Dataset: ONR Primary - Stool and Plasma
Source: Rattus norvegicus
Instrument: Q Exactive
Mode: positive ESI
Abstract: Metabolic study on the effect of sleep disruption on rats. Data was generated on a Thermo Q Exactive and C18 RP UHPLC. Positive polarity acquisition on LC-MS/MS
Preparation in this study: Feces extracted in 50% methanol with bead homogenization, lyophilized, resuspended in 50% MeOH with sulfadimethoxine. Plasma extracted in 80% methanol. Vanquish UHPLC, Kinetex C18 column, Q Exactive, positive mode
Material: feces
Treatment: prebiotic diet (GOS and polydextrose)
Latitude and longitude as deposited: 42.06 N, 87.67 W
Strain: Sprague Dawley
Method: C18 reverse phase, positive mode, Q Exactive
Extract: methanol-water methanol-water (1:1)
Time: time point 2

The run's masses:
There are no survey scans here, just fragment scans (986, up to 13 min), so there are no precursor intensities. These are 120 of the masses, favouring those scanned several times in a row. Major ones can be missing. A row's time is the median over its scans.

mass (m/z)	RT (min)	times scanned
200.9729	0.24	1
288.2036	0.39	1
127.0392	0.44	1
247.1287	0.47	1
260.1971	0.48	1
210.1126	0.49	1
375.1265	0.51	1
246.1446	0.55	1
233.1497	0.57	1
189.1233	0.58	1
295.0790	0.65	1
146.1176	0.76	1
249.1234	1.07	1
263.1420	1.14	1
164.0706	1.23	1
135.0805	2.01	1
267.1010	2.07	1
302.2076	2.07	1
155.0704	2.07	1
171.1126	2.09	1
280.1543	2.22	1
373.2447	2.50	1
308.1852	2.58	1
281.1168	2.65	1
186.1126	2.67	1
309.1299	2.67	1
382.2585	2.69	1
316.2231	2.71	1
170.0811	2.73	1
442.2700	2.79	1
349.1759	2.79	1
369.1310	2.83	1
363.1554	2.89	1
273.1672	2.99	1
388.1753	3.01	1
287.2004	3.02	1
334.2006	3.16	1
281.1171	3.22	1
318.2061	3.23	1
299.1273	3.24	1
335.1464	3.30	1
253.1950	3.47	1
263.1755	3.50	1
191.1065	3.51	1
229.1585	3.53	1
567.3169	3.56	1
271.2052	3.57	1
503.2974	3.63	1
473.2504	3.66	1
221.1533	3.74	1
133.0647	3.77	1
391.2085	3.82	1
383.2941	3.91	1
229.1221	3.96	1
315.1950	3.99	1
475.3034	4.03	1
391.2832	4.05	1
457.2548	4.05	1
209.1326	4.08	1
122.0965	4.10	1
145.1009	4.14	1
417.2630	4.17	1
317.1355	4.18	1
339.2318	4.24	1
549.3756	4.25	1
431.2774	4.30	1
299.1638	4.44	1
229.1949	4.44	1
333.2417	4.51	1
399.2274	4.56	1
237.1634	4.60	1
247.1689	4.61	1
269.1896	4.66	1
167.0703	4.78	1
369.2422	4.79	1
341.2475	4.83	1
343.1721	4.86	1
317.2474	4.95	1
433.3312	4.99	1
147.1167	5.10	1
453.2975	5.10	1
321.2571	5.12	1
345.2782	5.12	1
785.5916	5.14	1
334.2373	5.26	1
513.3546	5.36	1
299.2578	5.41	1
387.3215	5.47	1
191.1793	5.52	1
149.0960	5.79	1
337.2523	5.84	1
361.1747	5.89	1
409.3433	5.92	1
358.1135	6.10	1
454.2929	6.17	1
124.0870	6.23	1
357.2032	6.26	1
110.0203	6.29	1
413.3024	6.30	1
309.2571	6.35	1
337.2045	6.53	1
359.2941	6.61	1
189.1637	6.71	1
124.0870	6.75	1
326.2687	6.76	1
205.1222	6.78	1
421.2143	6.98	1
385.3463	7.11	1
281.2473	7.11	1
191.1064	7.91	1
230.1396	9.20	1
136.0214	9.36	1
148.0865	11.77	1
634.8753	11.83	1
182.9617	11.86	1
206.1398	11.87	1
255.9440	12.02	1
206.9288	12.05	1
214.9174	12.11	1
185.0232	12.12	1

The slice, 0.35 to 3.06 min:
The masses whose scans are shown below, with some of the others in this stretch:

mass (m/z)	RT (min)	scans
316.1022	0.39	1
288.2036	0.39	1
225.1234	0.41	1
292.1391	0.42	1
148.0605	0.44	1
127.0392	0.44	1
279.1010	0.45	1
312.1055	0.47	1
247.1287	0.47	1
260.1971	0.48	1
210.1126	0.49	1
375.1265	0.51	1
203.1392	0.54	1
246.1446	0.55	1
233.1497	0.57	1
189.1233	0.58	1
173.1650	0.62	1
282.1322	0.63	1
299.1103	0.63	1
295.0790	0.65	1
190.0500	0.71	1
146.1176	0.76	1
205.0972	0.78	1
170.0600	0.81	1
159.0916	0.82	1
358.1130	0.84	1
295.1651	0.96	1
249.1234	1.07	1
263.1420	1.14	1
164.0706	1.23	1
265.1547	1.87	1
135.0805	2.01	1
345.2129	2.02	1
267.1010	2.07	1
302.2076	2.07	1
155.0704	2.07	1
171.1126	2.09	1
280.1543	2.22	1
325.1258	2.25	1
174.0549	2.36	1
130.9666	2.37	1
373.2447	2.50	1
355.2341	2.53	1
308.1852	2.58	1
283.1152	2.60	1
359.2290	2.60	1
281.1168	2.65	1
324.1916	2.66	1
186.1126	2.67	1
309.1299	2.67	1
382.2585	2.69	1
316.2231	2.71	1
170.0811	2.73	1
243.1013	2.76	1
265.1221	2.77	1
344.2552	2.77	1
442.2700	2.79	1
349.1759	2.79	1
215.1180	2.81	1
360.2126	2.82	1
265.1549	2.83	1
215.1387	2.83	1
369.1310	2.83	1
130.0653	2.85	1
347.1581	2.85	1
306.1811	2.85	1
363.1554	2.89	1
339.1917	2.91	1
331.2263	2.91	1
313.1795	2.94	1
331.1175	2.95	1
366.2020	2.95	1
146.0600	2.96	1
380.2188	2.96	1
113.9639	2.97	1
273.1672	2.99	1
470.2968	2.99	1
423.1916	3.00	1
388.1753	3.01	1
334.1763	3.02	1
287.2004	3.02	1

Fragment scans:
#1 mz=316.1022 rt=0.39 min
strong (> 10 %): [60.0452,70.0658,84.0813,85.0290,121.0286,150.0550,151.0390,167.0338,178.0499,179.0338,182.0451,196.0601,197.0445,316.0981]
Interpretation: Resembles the [M+H-2H2O]+ spectrum of N-acetylneuraminate (CC(=O)NC1C(O)CC(O)(C(=O)O)OC1C(O)C(O)CO, m/z 274.0921); the precursor differs by +C2H2O. Ion formula C13H18NO8+. The scaffold is a hypothesis.

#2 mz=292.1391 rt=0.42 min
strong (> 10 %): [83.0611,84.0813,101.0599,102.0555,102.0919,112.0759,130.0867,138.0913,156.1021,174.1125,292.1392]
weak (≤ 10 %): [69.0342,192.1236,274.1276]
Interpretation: The ion is C12H22NO7+.

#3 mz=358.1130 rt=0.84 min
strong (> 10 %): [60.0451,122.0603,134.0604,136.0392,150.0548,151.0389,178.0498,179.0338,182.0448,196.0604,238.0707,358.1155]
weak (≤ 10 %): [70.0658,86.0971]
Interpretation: The ion is C15H20NO9+. Class: Carboxylic acids and derivatives.

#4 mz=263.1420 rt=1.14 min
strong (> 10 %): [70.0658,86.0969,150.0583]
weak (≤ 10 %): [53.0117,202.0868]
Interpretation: Likely formula C11H22N2O3S ([M+H]+, ion C11H23N2O3S+). Class: Carboxylic acids and derivatives.

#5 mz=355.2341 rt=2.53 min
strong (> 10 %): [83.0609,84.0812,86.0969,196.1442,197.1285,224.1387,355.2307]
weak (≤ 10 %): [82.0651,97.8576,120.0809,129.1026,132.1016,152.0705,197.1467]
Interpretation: The ion is C17H31N4O4+. This ion alone may not settle the call.

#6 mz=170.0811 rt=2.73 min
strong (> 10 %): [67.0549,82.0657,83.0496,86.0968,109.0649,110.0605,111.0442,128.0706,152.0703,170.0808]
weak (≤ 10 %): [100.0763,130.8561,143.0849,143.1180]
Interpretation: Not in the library, but it fragments like 2-Acetamidophenol (CC(=O)Nc1ccccc1O) offset by +18.0106 = +H2O. Ion formula C8H12NO3+. The scaffold is a hypothesis.

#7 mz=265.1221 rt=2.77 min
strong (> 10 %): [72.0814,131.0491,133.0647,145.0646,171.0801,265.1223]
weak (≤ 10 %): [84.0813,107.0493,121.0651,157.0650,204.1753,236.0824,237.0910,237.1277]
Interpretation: Possibly a dimer of the ion at 133.0647. Precursor loses CO to 237.1277, C2H4 to 237.0910. By mass alone: 121.0651 C8H9O+, 107.0493 C7H7O+, 84.0813 C5H10N+, 72.0814 C4H10N+.

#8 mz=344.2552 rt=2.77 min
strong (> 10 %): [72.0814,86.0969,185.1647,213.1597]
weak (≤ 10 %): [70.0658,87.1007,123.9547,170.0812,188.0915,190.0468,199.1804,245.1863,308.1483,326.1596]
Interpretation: Likely formula C17H33N3O4 ([M+H]+, ion C17H34N3O4+). Class: Polypeptides.
Structure candidates for C17H33N3O4 [M+H]+, most likely first: Val-Ile-Ile, CCC(C)C(NC(=O)C(NC(=O)C(N)C(C)C)C(C)CC)C(=O)O 6%; Val-Ile-Leu, CCC(C)C(NC(=O)C(N)C(C)C)C(=O)NC(CC(C)C)C(=O)O 4%; Val-Leu-Ile, CCC(C)C(NC(=O)C(CC(C)C)NC(=O)C(N)C(C)C)C(=O)O 3%; not listed 87%

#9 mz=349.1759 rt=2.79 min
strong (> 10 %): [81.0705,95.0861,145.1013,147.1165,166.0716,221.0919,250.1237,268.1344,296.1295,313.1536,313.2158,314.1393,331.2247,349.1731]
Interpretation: Likely metal adduct ion.

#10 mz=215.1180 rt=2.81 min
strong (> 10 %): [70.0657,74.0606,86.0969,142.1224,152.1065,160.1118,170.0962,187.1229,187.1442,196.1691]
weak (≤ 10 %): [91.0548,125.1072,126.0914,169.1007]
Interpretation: Ion formula probably C13H15N2O+.

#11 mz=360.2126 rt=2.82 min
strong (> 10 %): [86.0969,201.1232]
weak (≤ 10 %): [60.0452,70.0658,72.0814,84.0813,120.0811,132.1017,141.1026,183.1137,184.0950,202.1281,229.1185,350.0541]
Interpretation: [M+H]+ of C16H29N3O6; a weak lead is Asp-Ile-Ile, CCC(C)C(NC(=O)C(NC(=O)C(N)CC(=O)O)C(C)CC)C(=O)O or something close to it.

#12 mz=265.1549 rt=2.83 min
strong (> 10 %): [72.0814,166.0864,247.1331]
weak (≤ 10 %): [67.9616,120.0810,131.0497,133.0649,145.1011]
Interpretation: Likely Valylphenylalanine, CC(C)C(N)C(=O)NC(Cc1ccccc1)C(=O)O or a close isomer (C14H20N2O3, [M+H]+). Class: Carboxylic acids and derivatives.
Structure candidates for C14H20N2O3 [M+H]+, most likely first: Valylphenylalanine, CC(C)C(N)C(=O)NC(Cc1ccccc1)C(=O)O 40%; not listed 60%

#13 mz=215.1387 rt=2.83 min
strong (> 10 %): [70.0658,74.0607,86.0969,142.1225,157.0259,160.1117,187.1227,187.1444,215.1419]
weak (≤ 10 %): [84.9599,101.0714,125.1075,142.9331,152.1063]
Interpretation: Likely formula C10H18N2O3 ([M+H]+, ion C10H19N2O3+).
Structure candidates, most likely first: Thr-Ile, CCC(C)C(NC(=O)C(N)C(C)O)C(=O)O as [M+H-H2O]+ 13%; CC(C)CC1NC(=O)C(C(C)O)NC1=O as [M+H]+ 9%; 3-butan-2-yl-6-(1-hydroxyethyl)piperazine-2,5-dione, CCC(C)C1NC(=O)C(C(C)O)NC1=O as [M+H]+ (in silico) 7%; not listed 71%

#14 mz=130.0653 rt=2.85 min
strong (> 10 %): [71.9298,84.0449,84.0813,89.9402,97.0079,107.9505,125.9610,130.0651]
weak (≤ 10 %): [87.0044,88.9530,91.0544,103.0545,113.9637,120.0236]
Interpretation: Ion formula probably C9H8N+. A better scan would help confirm this. Some main peaks are unassigned, so the spectrum may be mixed.

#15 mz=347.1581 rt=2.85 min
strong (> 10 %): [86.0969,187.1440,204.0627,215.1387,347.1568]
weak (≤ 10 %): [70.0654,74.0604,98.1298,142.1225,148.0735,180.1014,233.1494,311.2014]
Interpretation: By mass alone: 142.1225 C8H16NO+, 86.0969 C5H12N+, 74.0604 C3H8NO+, 70.0654 C4H8N+. Often a marker: 86.0969 (leucine or isoleucine immonium); isomers are possible.

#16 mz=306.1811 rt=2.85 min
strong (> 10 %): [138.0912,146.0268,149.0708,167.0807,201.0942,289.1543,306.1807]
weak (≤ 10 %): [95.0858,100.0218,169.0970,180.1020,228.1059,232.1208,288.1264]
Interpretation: Ion formula probably C16H24N3O3+. A better scan would help confirm this.

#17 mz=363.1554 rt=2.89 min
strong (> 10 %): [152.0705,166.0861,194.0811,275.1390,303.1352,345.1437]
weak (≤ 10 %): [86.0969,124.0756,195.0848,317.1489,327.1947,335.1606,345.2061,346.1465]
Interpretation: Ion formula probably C18H23N2O6+.

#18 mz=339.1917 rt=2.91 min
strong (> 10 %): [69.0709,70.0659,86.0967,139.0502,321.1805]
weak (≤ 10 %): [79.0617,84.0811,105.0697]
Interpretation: Ranked ion formulas (unconfirmed): C17H27N2O5+, score 0.88. If right, neutral C17H26N2O5, [M+H]+. By mass alone: 139.0502 C6H7N2O2+, 105.0697 C8H9+, 86.0967 C5H12N+, 84.0811 C5H10N+. Often a marker: 86.0967 (leucine or isoleucine immonium); isomers are possible.

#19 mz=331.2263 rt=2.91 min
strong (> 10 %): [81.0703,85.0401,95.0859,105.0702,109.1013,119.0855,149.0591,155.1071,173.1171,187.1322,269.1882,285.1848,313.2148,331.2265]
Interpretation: Likely formula C21H30O3 ([M+H]+, ion C21H31O3+).
Structure candidates for C21H30O3 [M+H]+, most likely first: Bezisterim, C#CC1(O)CCC2C3C(O)C=C4CC(O)CCC4(C)C3CCC21C 30%; C#CC1(O)CCC2C3CC=C4CC(O)CCC4(C)C3C(O)CC21C 10%; C#CC1(O)C(O)CC2C3CC=C4CC(O)CCC4(C)C3CCC21C 9%; C#CC1(O)CCC2C3CC4OC45CC(O)CCC5(C)C3CCC21C 3%; not listed 48%

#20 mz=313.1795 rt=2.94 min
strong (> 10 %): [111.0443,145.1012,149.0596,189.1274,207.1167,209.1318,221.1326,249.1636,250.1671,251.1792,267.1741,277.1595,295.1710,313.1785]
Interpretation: The ion is C20H25O3+. May be an in-source fragment.

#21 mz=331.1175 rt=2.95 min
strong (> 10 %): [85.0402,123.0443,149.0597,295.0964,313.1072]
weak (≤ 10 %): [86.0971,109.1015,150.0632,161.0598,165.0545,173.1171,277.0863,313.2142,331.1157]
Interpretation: Likely formula C18H18O6 ([M+H]+, ion C18H19O6+). Class: Furanoid lignans.
Structure candidates for C18H18O6 [M+H]+, most likely first: 3,4-bis[(3,4-dihydroxyphenyl)methyl]oxolan-2-one, O=C1OCC(Cc2ccc(O)c(O)c2)C1Cc1ccc(O)c(O)c1 13%; O=C1OCC(Cc2cc(O)cc(O)c2)C1Cc1cc(O)cc(O)c1 (in silico) 6%; not listed 81%

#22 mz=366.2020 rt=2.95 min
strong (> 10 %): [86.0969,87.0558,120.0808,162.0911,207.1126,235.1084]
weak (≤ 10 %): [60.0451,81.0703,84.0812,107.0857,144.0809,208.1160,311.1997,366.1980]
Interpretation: Likely formula C18H27N3O5 ([M+H]+, ion C18H28N3O5+). Class: Polypeptides.
Structure candidates for C18H27N3O5 [M+H]+, most likely first: Ser-Phe-Leu, CC(C)CC(NC(=O)C(Cc1ccccc1)NC(=O)C(N)CO)C(=O)O 20%; Ser-Phe-Ile, CCC(C)C(NC(=O)C(Cc1ccccc1)NC(=O)C(N)CO)C(=O)O 14%; not listed 66%

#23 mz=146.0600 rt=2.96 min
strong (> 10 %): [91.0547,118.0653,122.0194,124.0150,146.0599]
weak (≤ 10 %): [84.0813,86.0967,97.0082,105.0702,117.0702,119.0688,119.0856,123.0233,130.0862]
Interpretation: Ion formula probably C9H8NO+. A better scan would help confirm this.

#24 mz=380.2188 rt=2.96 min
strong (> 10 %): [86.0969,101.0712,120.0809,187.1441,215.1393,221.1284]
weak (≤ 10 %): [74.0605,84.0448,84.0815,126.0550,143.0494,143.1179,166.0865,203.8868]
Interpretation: Likely formula C19H29N3O5 ([M+H]+, ion C19H30N3O5+).
Structure candidates for C19H29N3O5 [M+H]+, most likely first: Thr-Phe-Ile, CCC(C)C(NC(=O)C(Cc1ccccc1)NC(=O)C(N)C(C)O)C(=O)O 16%; Thr-Phe-Leu, CC(C)CC(NC(=O)C(Cc1ccccc1)NC(=O)C(N)C(C)O)C(=O)O 5%; not listed 79%

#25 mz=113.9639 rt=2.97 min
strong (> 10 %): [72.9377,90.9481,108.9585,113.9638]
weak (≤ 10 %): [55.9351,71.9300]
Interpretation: Reads as iron adduct ion (FeC2H4NO+).

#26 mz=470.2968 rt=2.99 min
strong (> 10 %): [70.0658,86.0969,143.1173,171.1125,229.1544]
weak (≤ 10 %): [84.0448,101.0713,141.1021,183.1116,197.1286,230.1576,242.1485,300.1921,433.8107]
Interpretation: Likely formula C22H39N5O6 ([M+H]+, ion C22H40N5O6+). Class: Polypeptides.

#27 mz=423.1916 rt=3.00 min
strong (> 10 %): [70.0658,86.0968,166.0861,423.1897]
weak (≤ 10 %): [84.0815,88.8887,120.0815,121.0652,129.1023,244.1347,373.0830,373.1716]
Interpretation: Ion formula probably C24H27N2O5+. This ion alone may not settle the call.

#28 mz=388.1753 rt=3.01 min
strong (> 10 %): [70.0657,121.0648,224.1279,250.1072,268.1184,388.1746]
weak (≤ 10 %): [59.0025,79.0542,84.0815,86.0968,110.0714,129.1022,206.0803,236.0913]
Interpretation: The ion is C21H26NO6+.

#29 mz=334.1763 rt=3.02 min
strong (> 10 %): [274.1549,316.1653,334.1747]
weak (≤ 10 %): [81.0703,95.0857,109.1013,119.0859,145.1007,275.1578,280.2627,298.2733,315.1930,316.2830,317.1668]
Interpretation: Ion formula probably C17H24N3O4+.

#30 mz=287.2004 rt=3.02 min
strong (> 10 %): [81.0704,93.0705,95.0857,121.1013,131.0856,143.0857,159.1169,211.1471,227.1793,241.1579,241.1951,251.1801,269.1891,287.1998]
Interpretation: The ion is C19H27O2+.
Structure candidates for C19H26O2 [M+H]+, most likely first: CC12CCC3C(CC=C4CCCCC43C)C1CC(=O)C2=O 6%; CC12CCC3C(CC=C4CCCC(=O)C43C)C1CCC2=O 4%; not listed 90%

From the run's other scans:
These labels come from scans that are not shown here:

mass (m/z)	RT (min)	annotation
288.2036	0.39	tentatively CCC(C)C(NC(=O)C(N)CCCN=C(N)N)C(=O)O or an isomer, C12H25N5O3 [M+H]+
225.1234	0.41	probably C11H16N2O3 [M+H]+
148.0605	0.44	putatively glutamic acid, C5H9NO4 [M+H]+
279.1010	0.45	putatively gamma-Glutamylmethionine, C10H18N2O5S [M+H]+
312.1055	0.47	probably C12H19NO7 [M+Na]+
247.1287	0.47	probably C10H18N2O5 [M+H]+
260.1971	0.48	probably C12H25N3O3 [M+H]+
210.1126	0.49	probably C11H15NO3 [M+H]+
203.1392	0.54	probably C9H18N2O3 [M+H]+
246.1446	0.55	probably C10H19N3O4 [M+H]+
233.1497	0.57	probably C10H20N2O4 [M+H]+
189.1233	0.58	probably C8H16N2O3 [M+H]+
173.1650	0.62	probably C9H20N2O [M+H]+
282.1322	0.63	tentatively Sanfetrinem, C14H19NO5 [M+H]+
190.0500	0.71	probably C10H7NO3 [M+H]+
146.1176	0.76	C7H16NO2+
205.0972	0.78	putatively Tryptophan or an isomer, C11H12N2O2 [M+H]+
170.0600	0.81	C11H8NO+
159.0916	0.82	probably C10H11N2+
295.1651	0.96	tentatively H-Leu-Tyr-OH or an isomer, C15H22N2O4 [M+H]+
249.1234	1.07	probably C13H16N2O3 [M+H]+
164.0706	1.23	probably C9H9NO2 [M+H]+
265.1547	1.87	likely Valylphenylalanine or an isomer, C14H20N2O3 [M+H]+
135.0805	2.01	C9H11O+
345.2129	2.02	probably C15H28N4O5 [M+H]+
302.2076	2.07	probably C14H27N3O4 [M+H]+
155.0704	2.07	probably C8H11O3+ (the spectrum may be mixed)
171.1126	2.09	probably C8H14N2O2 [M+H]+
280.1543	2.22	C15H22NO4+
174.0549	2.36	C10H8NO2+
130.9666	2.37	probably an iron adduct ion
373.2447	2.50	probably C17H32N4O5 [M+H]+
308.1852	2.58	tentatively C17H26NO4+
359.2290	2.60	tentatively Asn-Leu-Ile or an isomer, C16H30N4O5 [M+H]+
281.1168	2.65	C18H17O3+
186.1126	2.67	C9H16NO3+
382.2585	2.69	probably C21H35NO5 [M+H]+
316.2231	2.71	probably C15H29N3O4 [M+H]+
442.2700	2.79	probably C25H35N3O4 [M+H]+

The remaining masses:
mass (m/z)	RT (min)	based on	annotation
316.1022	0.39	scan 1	C13H18NO8+
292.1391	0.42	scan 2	C12H22NO7+
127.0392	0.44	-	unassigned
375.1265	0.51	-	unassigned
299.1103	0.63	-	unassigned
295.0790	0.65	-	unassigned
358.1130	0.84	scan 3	C15H20NO9+
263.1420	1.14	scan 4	probably C11H22N2O3S [M+H]+
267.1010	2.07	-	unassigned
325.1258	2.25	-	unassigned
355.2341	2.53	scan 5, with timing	probably [M+H-H2O]+ of the molecule that gives 373.2447 (C17H32N4O5)
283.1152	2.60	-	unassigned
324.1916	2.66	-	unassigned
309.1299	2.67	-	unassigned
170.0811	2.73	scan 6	C8H12NO3+
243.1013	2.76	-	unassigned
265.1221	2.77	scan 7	unassigned
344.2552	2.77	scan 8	probably C17H33N3O4 [M+H]+
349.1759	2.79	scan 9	probably a metal adduct ion
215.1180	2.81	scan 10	tentatively C13H15N2O+
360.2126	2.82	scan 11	tentatively Asp-Ile-Ile or an isomer, C16H29N3O6 [M+H]+
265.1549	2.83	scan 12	likely Valylphenylalanine or an isomer, C14H20N2O3 [M+H]+
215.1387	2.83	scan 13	probably C10H18N2O3 [M+H]+
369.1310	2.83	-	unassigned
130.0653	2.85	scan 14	tentatively C9H8N+ (the spectrum may be mixed)
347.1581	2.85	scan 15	unassigned
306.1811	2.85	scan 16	tentatively C16H24N3O3+
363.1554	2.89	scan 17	tentatively C18H23N2O6+
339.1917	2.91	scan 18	unassigned
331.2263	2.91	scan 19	probably C21H30O3 [M+H]+
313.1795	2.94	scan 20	C20H25O3+
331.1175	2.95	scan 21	probably C18H18O6 [M+H]+
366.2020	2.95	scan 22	probably C18H27N3O5 [M+H]+
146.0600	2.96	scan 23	tentatively C9H8NO+
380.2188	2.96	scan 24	probably C19H29N3O5 [M+H]+
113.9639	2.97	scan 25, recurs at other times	probably an iron adduct ion (perhaps background, or a peak's tail)
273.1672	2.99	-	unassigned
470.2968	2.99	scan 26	probably C22H39N5O6 [M+H]+
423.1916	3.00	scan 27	tentatively C24H27N2O5+
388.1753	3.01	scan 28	C21H26NO6+
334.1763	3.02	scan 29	tentatively C17H24N3O4+
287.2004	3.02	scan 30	C19H27O2+

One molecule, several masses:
- At 2.50 min, 2 masses probably come from one molecule, C17H32N4O5: 373.2447 [M+H]+ and 355.2341 [M+H-H2O]+.